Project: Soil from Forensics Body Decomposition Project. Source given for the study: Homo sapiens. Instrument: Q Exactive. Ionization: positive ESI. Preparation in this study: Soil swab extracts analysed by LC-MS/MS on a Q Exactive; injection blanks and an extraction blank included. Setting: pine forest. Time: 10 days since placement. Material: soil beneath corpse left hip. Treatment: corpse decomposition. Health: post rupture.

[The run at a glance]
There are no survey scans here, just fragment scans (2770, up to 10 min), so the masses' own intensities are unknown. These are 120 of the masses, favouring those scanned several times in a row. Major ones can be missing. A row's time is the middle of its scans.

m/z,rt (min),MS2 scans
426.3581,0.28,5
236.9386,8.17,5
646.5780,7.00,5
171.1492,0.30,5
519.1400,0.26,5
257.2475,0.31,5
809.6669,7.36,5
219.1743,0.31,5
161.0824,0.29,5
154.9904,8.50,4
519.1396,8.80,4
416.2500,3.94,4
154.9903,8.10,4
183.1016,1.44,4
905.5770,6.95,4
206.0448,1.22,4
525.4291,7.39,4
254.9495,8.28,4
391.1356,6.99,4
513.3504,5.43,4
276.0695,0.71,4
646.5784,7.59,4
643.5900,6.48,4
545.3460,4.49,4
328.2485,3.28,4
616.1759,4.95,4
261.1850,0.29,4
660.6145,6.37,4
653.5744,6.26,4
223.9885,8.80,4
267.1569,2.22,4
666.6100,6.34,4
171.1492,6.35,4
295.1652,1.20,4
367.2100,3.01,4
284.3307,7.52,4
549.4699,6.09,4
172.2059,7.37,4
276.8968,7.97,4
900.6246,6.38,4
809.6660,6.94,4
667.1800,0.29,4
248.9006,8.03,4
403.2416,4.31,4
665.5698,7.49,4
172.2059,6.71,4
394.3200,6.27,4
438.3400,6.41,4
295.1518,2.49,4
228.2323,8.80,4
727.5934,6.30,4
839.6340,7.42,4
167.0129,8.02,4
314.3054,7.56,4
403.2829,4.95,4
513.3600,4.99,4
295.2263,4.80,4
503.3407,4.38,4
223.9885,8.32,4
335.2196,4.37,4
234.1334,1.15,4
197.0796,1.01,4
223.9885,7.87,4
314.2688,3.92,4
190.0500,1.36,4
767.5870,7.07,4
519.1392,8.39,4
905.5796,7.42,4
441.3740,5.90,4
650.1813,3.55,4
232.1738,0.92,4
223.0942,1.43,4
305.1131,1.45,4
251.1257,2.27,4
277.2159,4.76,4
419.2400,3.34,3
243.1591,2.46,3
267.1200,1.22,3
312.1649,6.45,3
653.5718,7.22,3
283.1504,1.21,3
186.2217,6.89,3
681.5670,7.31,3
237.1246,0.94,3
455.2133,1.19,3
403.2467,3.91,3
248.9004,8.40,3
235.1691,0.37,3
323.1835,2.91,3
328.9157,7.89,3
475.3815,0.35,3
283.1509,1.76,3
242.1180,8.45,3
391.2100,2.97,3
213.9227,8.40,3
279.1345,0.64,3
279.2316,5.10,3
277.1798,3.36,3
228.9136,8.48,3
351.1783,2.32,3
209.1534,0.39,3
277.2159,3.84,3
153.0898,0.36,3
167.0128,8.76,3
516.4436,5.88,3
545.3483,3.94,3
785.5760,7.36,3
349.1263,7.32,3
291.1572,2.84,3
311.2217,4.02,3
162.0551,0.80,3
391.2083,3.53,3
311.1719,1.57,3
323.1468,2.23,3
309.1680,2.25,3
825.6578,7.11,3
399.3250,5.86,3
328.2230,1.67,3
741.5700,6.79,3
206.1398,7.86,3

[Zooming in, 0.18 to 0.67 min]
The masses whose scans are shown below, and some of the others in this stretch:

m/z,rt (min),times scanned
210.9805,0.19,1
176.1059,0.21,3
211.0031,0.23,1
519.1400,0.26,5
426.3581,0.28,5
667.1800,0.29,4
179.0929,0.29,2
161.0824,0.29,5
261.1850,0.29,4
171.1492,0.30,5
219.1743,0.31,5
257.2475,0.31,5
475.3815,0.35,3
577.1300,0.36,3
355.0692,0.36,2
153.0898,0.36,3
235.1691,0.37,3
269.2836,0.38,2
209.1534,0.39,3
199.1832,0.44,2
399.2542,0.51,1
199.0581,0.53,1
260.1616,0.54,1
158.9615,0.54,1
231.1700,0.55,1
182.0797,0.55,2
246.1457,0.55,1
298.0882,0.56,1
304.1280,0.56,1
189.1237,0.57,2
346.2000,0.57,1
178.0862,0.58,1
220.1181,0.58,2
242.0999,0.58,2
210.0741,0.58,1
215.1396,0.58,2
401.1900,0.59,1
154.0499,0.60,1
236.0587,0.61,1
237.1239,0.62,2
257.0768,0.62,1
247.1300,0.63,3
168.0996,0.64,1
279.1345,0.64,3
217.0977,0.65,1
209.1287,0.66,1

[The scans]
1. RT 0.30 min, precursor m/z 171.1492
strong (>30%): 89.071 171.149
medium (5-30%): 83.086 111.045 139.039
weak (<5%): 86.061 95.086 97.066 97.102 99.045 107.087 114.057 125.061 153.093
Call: Likely formula C9H18N2O ([M+H]+, ion C9H19N2O+).
Fragment ions: 83.086 C6H11+ (C3H8N2O lost) | 89.071 C3H9N2O+ (C6H10 lost) | 95.086 C7H11+ (C2H8N2O lost) | 171.149 C9H19N2O+ (precursor)
Possible structures for C9H18N2O [M+H]+ (probability): 3-Cyclohexyl-1,1-dimethylurea, CN(C)C(=O)NC1CCCCC1, p=0.25 | 1-Cyclohexyl-3-ethylurea, CCNC(=O)NC1CCCCC1, p=0.05 | something else, p=0.70

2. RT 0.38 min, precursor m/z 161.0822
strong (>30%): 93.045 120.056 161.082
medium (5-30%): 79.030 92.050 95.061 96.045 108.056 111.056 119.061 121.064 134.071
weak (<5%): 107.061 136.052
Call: The ion is C8H9N4+.
Fragment ions: 79.030 C4H3N2+ (C4H6N2 lost) | 92.050 C6H6N+ (C2H3N3 lost) | 93.045 C5H5N2+ (C3H4N2 lost) | 95.061 C5H7N2+ (C3H2N2 lost) | 107.061 C6H7N2+ (C2H2N2 lost) | 108.056 C5H6N3+ (C3H3N lost) | 119.061 C7H7N2+ (CH2N2 lost) | 120.056 C6H6N3+ (C2H3N lost) | 121.064 C6H7N3+• | 134.071 C7H8N3+ (HCN lost) | 161.082 C8H9N4+ (precursor)

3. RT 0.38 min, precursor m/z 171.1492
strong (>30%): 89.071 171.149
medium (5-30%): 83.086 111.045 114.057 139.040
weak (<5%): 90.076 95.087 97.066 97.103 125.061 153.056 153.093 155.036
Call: Likely formula C9H18N2O ([M+H]+, ion C9H19N2O+).
Fragment ions: 83.086 C6H11+ (C3H8N2O lost) | 89.071 C3H9N2O+ (C6H10 lost) | 171.149 C9H19N2O+ (precursor)
Possible structures for C9H18N2O [M+H]+ (probability): 3-Cyclohexyl-1,1-dimethylurea, CN(C)C(=O)NC1CCCCC1, p=0.25 | 1-Cyclohexyl-3-ethylurea, CCNC(=O)NC1CCCCC1, p=0.05 | something else, p=0.70

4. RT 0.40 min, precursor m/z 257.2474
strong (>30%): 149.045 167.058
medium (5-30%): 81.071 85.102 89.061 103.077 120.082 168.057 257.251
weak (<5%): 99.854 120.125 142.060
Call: Likely siloxane background ion.

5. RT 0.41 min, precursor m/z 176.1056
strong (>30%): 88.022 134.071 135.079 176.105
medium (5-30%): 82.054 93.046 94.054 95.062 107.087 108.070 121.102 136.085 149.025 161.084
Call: No annotation.

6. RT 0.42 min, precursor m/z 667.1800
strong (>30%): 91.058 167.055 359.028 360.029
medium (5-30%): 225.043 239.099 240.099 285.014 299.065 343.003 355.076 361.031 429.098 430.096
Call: Likely siloxane background ion.

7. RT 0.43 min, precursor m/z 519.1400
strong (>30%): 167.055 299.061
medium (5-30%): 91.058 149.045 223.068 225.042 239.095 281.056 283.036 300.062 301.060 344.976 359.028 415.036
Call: Likely siloxane background ion.

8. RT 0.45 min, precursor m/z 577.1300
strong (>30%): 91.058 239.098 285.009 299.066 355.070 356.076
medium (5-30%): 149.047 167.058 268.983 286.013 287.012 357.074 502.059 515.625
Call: Likely siloxane background ion.

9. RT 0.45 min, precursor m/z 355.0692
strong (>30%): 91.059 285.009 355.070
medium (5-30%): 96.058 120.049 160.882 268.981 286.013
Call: Likely siloxane background ion.

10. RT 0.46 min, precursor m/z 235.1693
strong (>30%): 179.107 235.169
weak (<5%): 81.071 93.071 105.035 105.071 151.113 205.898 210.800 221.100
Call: Likely 3,5-Ditert-butyl-4-hydroxybenzaldehyde, CC(C)(C)c1cc(C=O)cc(C(C)(C)C)c1O (C15H22O2, [M+H]+).
Fragment ions: 93.071 C7H9+ | 105.071 C8H9+ | 151.113 C10H15O+ (C5H8O lost) | 179.107 C11H15O2+ (piece *c1cc(C=O)cc(C(C)(C)C)c1O) | 235.169 C15H23O2+ (precursor)
Possible structures for C15H22O2 [M+H]+ (probability): 3,5-Ditert-butyl-4-hydroxybenzaldehyde, CC(C)(C)c1cc(C=O)cc(C(C)(C)C)c1O, p=0.75 | 3,5-Di-tert-butylsalicylaldehyde, CC(C)(C)c1cc(C=O)c(O)c(C(C)(C)C)c1, p=0.05 | something else, p=0.20

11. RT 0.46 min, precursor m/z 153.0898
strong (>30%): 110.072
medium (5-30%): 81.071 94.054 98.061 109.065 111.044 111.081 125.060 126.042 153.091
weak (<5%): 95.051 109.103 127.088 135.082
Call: Likely formula C9H12O2 ([M+H]+, ion C9H13O2+).

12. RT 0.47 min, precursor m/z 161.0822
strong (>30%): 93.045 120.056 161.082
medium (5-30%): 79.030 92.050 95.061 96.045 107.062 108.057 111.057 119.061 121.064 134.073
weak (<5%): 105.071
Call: The ion is C8H9N4+.
Fragment ions: 92.050 C6H6N+ (C2H3N3 lost) | 93.045 C5H5N2+ (C3H4N2 lost) | 95.061 C5H7N2+ (C3H2N2 lost) | 119.061 C7H7N2+ (CH2N2 lost) | 120.056 C6H6N3+ (C2H3N lost) | 121.064 C6H7N3+• | 161.082 C8H9N4+ (precursor)

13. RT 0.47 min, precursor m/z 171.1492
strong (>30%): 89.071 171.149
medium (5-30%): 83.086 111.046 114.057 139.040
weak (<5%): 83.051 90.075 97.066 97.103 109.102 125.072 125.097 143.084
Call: Likely formula C9H18N2O ([M+H]+, ion C9H19N2O+).
Fragment ions: 83.086 C6H11+ (C3H8N2O lost) | 89.071 C3H9N2O+ (C6H10 lost) | 171.149 C9H19N2O+ (precursor)
Possible structures for C9H18N2O [M+H]+ (probability): 3-Cyclohexyl-1,1-dimethylurea, CN(C)C(=O)NC1CCCCC1, p=0.25 | 1-Cyclohexyl-3-ethylurea, CCNC(=O)NC1CCCCC1, p=0.05 | something else, p=0.70

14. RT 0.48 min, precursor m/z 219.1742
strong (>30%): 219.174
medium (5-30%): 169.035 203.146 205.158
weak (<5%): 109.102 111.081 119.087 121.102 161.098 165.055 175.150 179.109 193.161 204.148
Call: Ion formula probably C15H23O+.

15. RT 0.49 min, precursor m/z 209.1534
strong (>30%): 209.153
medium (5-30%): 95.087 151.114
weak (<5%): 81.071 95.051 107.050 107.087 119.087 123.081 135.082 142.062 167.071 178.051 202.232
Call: The ion is C13H21O2+.

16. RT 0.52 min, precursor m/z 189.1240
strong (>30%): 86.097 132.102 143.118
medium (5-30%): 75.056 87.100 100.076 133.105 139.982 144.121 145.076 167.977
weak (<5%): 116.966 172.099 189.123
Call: Likely formula C8H16N2O3 ([M+H]+, ion C8H17N2O3+).
Fragment ions: 75.056 C2H7N2O+ | 86.097 C5H12N+ | 100.076 C5H10NO+ (C3H7NO2 lost) | 132.102 C6H14NO2+ (C2H3NO lost) | 143.118 C7H15N2O+ (CH2O2 lost) | 189.123 C8H17N2O3+ (precursor)
Possible structures for C8H16N2O3 [M+H]+ (probability): Gly-Leu, CC(C)CC(NC(=O)CN)C(=O)O, p=0.34 | Gly-Ile, CCC(C)C(NC(=O)CN)C(=O)O, p=0.08 | something else, p=0.58

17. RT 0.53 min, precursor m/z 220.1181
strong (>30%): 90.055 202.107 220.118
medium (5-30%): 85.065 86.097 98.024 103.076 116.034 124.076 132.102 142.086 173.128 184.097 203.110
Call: pantothenic acid, C9H17NO5, [M+H]+, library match (level 2). SMILES CC(C)(CO)C(O)C(=O)NCCC(=O)O.
Fragment ions: 85.065 C5H9O+ | 86.097 C5H12N+ | 90.055 C3H8NO2+ | 98.024 C4H4NO2+ | 103.076 C5H11O2+ (piece *C(O)C(C)(C)CO) | 116.034 C4H6NO3+ (piece *C(=O)NCCC(=O)O) | 124.076 C7H10NO+ | 142.086 C7H12NO2+ (C2H6O3 lost) | 184.097 C9H14NO3+ (2 H2O lost) | 202.107 C9H16NO4+ (H2O lost) | 220.118 C9H18NO5+ (precursor)

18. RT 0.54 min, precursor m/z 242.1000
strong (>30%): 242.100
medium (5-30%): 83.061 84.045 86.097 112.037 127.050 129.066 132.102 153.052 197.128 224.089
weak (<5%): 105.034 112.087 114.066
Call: Elutes with scan 17, and together they fit one molecule, C9H17NO5, as [M+H]+ there and [M+Na]+ here. Tentatively pantothenic acid, CC(C)(CO)C(O)C(=O)NCCC(=O)O (C9H17NO5, [M+Na]+).
Fragment ions: 84.045 C4H6NO+ | 86.097 C5H12N+ | 105.034 C7H5O+ | 112.037 C3H7NNaO2+ | 132.102 C6H14NO2+ | 153.052 C6H10NaO3+ (C3H7NO2 lost) | 224.089 C9H15NNaO4+ (H2O lost) | 242.100 C9H17NNaO5+ (precursor)
Possible structures for C9H17NO5 [M+Na]+ (probability): pantothenic acid, CC(C)(CO)C(O)C(=O)NCCC(=O)O, p=0.58 | something else, p=0.42

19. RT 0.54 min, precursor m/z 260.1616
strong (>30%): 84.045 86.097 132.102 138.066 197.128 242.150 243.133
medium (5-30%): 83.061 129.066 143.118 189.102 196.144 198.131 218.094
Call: Likely formula C11H21N3O4 ([M+H]+, ion C11H22N3O4+). Class: Carboxylic acids and derivatives.
Fragment ions: 83.061 C4H7N2+ | 84.045 C4H6NO+ | 86.097 C5H12N+ | 129.066 C5H9N2O2+ | 132.102 C6H14NO2+ | 138.066 C6H8N3O+ | 143.118 C7H15N2O+ | 189.102 C11H13N2O+ | 196.144 C10H18N3O+ (CH2O2 + H2O lost) | 197.128 C10H17N2O2+ (CH5NO2 lost) | 242.150 C11H20N3O3+ (H2O lost) | 243.133 C11H19N2O4+ (NH3 lost)
Possible structures for C11H21N3O4 [M+H]+ (probability): Gln-Ile, CCC(C)C(NC(=O)C(N)CCC(N)=O)C(=O)O, p=0.10 | Gln-Leu, CC(C)CC(NC(=O)C(N)CCC(N)=O)C(=O)O, p=0.06 | something else, p=0.84

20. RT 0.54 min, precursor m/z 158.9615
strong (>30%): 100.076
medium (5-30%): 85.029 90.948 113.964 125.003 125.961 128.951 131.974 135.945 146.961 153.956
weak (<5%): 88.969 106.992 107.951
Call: Likely salt cluster ion.

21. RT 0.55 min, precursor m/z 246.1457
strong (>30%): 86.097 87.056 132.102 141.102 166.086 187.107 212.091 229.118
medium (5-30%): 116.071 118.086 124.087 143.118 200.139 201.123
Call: The ion is C10H20N3O4+.
Fragment ions: 86.097 C5H12N+ | 87.056 C3H7N2O+ | 116.071 C5H10NO2+ | 118.086 C5H12NO2+ | 124.087 C6H10N3+ | 132.102 C6H14NO2+ | 141.102 C7H13N2O+ | 143.118 C7H15N2O+ | 166.086 C9H12NO2+ | 187.107 C8H15N2O3+ (C2H5NO lost) | 200.139 C9H18N3O2+ (CH2O2 lost) | 201.123 C9H17N2O3+ (CH3NO lost) | 229.118 C10H17N2O4+ (NH3 lost)

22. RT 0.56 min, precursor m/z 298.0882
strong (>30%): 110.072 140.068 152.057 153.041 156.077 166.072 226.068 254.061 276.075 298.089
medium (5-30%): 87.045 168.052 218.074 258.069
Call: Small ions: 87.045 C4H7O2+.

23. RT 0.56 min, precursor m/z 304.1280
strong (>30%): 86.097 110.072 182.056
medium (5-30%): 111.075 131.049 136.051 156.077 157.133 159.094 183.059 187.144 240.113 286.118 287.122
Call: Likely formula C15H17N3O4 ([M+H]+, ion C15H18N3O4+).
Fragment ions: 86.097 C5H12N+ | 110.072 C5H8N3+ | 131.049 C9H7O+ | 136.051 C6H6N3O+ | 156.077 C6H10N3O2+ | 182.056 C7H8N3O3+ | 240.113 C14H14N3O+ (CH2O2 + H2O lost) | 286.118 C15H16N3O3+ (H2O lost)
Possible structures for C15H17N3O4 [M+H]+ (probability): O=C(CC(O)c1ccccc1)NC(Cc1cnc[nH]1)C(=O)O (in silico), p=0.15 | something else, p=0.85

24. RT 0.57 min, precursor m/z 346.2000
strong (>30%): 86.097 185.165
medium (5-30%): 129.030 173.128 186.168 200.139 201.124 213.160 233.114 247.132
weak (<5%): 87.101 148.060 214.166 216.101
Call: Likely formula C15H27N3O6 ([M+H]+, ion C15H28N3O6+).
Fragment ions: 86.097 C5H12N+ | 129.030 C4H5N2O3+ | 148.060 C5H10NO4+ | 173.128 C8H17N2O2+ | 185.165 C10H21N2O+ | 200.139 C9H18N3O2+ | 201.124 C9H17N2O3+ | 213.160 C11H21N2O2+ | 216.101 C13H14NO2+ | 233.114 C9H17N2O5+

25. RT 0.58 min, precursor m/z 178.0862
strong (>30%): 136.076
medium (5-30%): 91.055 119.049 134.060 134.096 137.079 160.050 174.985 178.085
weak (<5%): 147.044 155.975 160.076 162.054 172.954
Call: The ion is C10H12NO2+.
Fragment ions: 91.055 C7H7+ (C3H5NO2 lost) | 119.049 C8H7O+ (C2H5NO lost) | 134.060 C8H8NO+ (C2H4O lost) | 134.096 C9H12N+ (CO2 lost) | 136.076 C8H10NO+ (C2H2O lost) | 178.085 C10H12NO2+ (precursor)

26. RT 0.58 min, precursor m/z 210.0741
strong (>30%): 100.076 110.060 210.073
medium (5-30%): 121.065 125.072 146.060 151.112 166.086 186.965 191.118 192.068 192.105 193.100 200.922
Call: Precursor loses CO2 to 166.086.

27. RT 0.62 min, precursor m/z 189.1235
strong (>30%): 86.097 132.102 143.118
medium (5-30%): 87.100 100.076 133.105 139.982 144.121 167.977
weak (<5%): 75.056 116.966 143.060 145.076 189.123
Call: Likely formula C8H16N2O3 ([M+H]+, ion C8H17N2O3+).
Fragment ions: 86.097 C5H12N+ | 100.076 C5H10NO+ (C3H7NO2 lost) | 132.102 C6H14NO2+ (C2H3NO lost) | 143.118 C7H15N2O+ (CH2O2 lost) | 189.123 C8H17N2O3+ (precursor)
Possible structures for C8H16N2O3 [M+H]+ (probability): Gly-Ile, CCC(C)C(NC(=O)CN)C(=O)O, p=0.15 | Gly-Leu, CC(C)CC(NC(=O)CN)C(=O)O, p=0.12 | something else, p=0.73

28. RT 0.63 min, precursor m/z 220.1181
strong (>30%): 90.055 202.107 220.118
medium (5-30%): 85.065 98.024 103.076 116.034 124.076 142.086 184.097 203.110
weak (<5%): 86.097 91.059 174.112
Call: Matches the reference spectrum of pantothenic acid. Formula C9H17NO5, ion [M+H]+, structure CC(C)(CO)C(O)C(=O)NCCC(=O)O.
Fragment ions: 85.065 C5H9O+ | 86.097 C5H12N+ | 90.055 C3H8NO2+ | 98.024 C4H4NO2+ | 103.076 C5H11O2+ (piece *C(O)C(C)(C)CO) | 116.034 C4H6NO3+ (piece *C(=O)NCCC(=O)O) | 124.076 C7H10NO+ | 142.086 C7H12NO2+ (C2H6O3 lost) | 174.112 C8H16NO3+ (CH2O2 lost) | 184.097 C9H14NO3+ (2 H2O lost) | 202.107 C9H16NO4+ (H2O lost) | 220.118 C9H18NO5+ (precursor)

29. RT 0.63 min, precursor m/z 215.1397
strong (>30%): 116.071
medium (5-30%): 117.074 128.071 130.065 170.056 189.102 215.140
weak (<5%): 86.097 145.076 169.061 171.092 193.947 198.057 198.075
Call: Likely formula C10H18N2O3 ([M+H]+, ion C10H19N2O3+). Class: Carboxylic acids and derivatives.
Fragment ions: 116.071 C5H10NO2+ (C5H9NO lost) | 128.071 C6H10NO2+ (C4H9NO lost) | 130.065 C9H8N+ | 145.076 C9H9N2+ | 215.140 C10H19N2O3+ (precursor)

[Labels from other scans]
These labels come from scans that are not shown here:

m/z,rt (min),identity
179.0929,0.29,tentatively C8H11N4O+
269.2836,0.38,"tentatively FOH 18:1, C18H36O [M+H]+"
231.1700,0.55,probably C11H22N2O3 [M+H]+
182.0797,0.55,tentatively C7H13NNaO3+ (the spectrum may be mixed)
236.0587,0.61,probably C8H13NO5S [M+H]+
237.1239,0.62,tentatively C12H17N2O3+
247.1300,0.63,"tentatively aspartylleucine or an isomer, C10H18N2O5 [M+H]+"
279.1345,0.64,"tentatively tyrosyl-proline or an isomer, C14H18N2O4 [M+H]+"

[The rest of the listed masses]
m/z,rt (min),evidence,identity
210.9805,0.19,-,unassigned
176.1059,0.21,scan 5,unassigned
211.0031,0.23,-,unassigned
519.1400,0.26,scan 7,probably a siloxane background ion
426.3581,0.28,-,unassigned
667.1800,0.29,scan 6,probably a siloxane background ion
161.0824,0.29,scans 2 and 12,C8H9N4+
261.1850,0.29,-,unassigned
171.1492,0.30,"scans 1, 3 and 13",probably C9H18N2O [M+H]+
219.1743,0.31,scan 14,tentatively C15H23O+
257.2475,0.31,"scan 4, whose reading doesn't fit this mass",unassigned
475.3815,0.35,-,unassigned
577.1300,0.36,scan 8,probably a siloxane background ion
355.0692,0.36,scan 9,probably a siloxane background ion
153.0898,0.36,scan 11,probably C9H12O2 [M+H]+
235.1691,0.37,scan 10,"likely 3,5-Ditert-butyl-4-hydroxybenzaldehyde, C15H22O2 [M+H]+, usually a lab contaminant"
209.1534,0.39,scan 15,probably C13H21O2+
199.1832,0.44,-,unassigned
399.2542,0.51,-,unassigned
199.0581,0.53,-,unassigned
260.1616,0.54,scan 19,probably C11H21N3O4 [M+H]+
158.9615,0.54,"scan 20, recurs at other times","probably a salt cluster ion (perhaps background, or a peak's tail)"
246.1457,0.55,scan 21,C10H20N3O4+
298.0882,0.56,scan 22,unassigned
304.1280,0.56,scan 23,probably C15H17N3O4 [M+H]+
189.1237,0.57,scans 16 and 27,probably C8H16N2O3 [M+H]+
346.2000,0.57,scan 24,probably C15H27N3O6 [M+H]+
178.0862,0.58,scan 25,C10H12NO2+
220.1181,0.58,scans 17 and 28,"putatively pantothenic acid, C9H17NO5 [M+H]+"
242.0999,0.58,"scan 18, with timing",probably [M+Na]+ of the molecule that gives 220.1181 (putatively pantothenic acid)
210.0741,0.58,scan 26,unassigned
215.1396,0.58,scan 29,probably C10H18N2O3 [M+H]+
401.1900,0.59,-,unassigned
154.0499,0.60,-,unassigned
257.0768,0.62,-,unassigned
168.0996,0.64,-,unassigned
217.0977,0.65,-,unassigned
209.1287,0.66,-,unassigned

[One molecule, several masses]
- At 0.58 min, 2 masses probably come from one molecule, putatively pantothenic acid (C9H17NO5): 220.1181 [M+H]+ and 242.0999 [M+Na]+.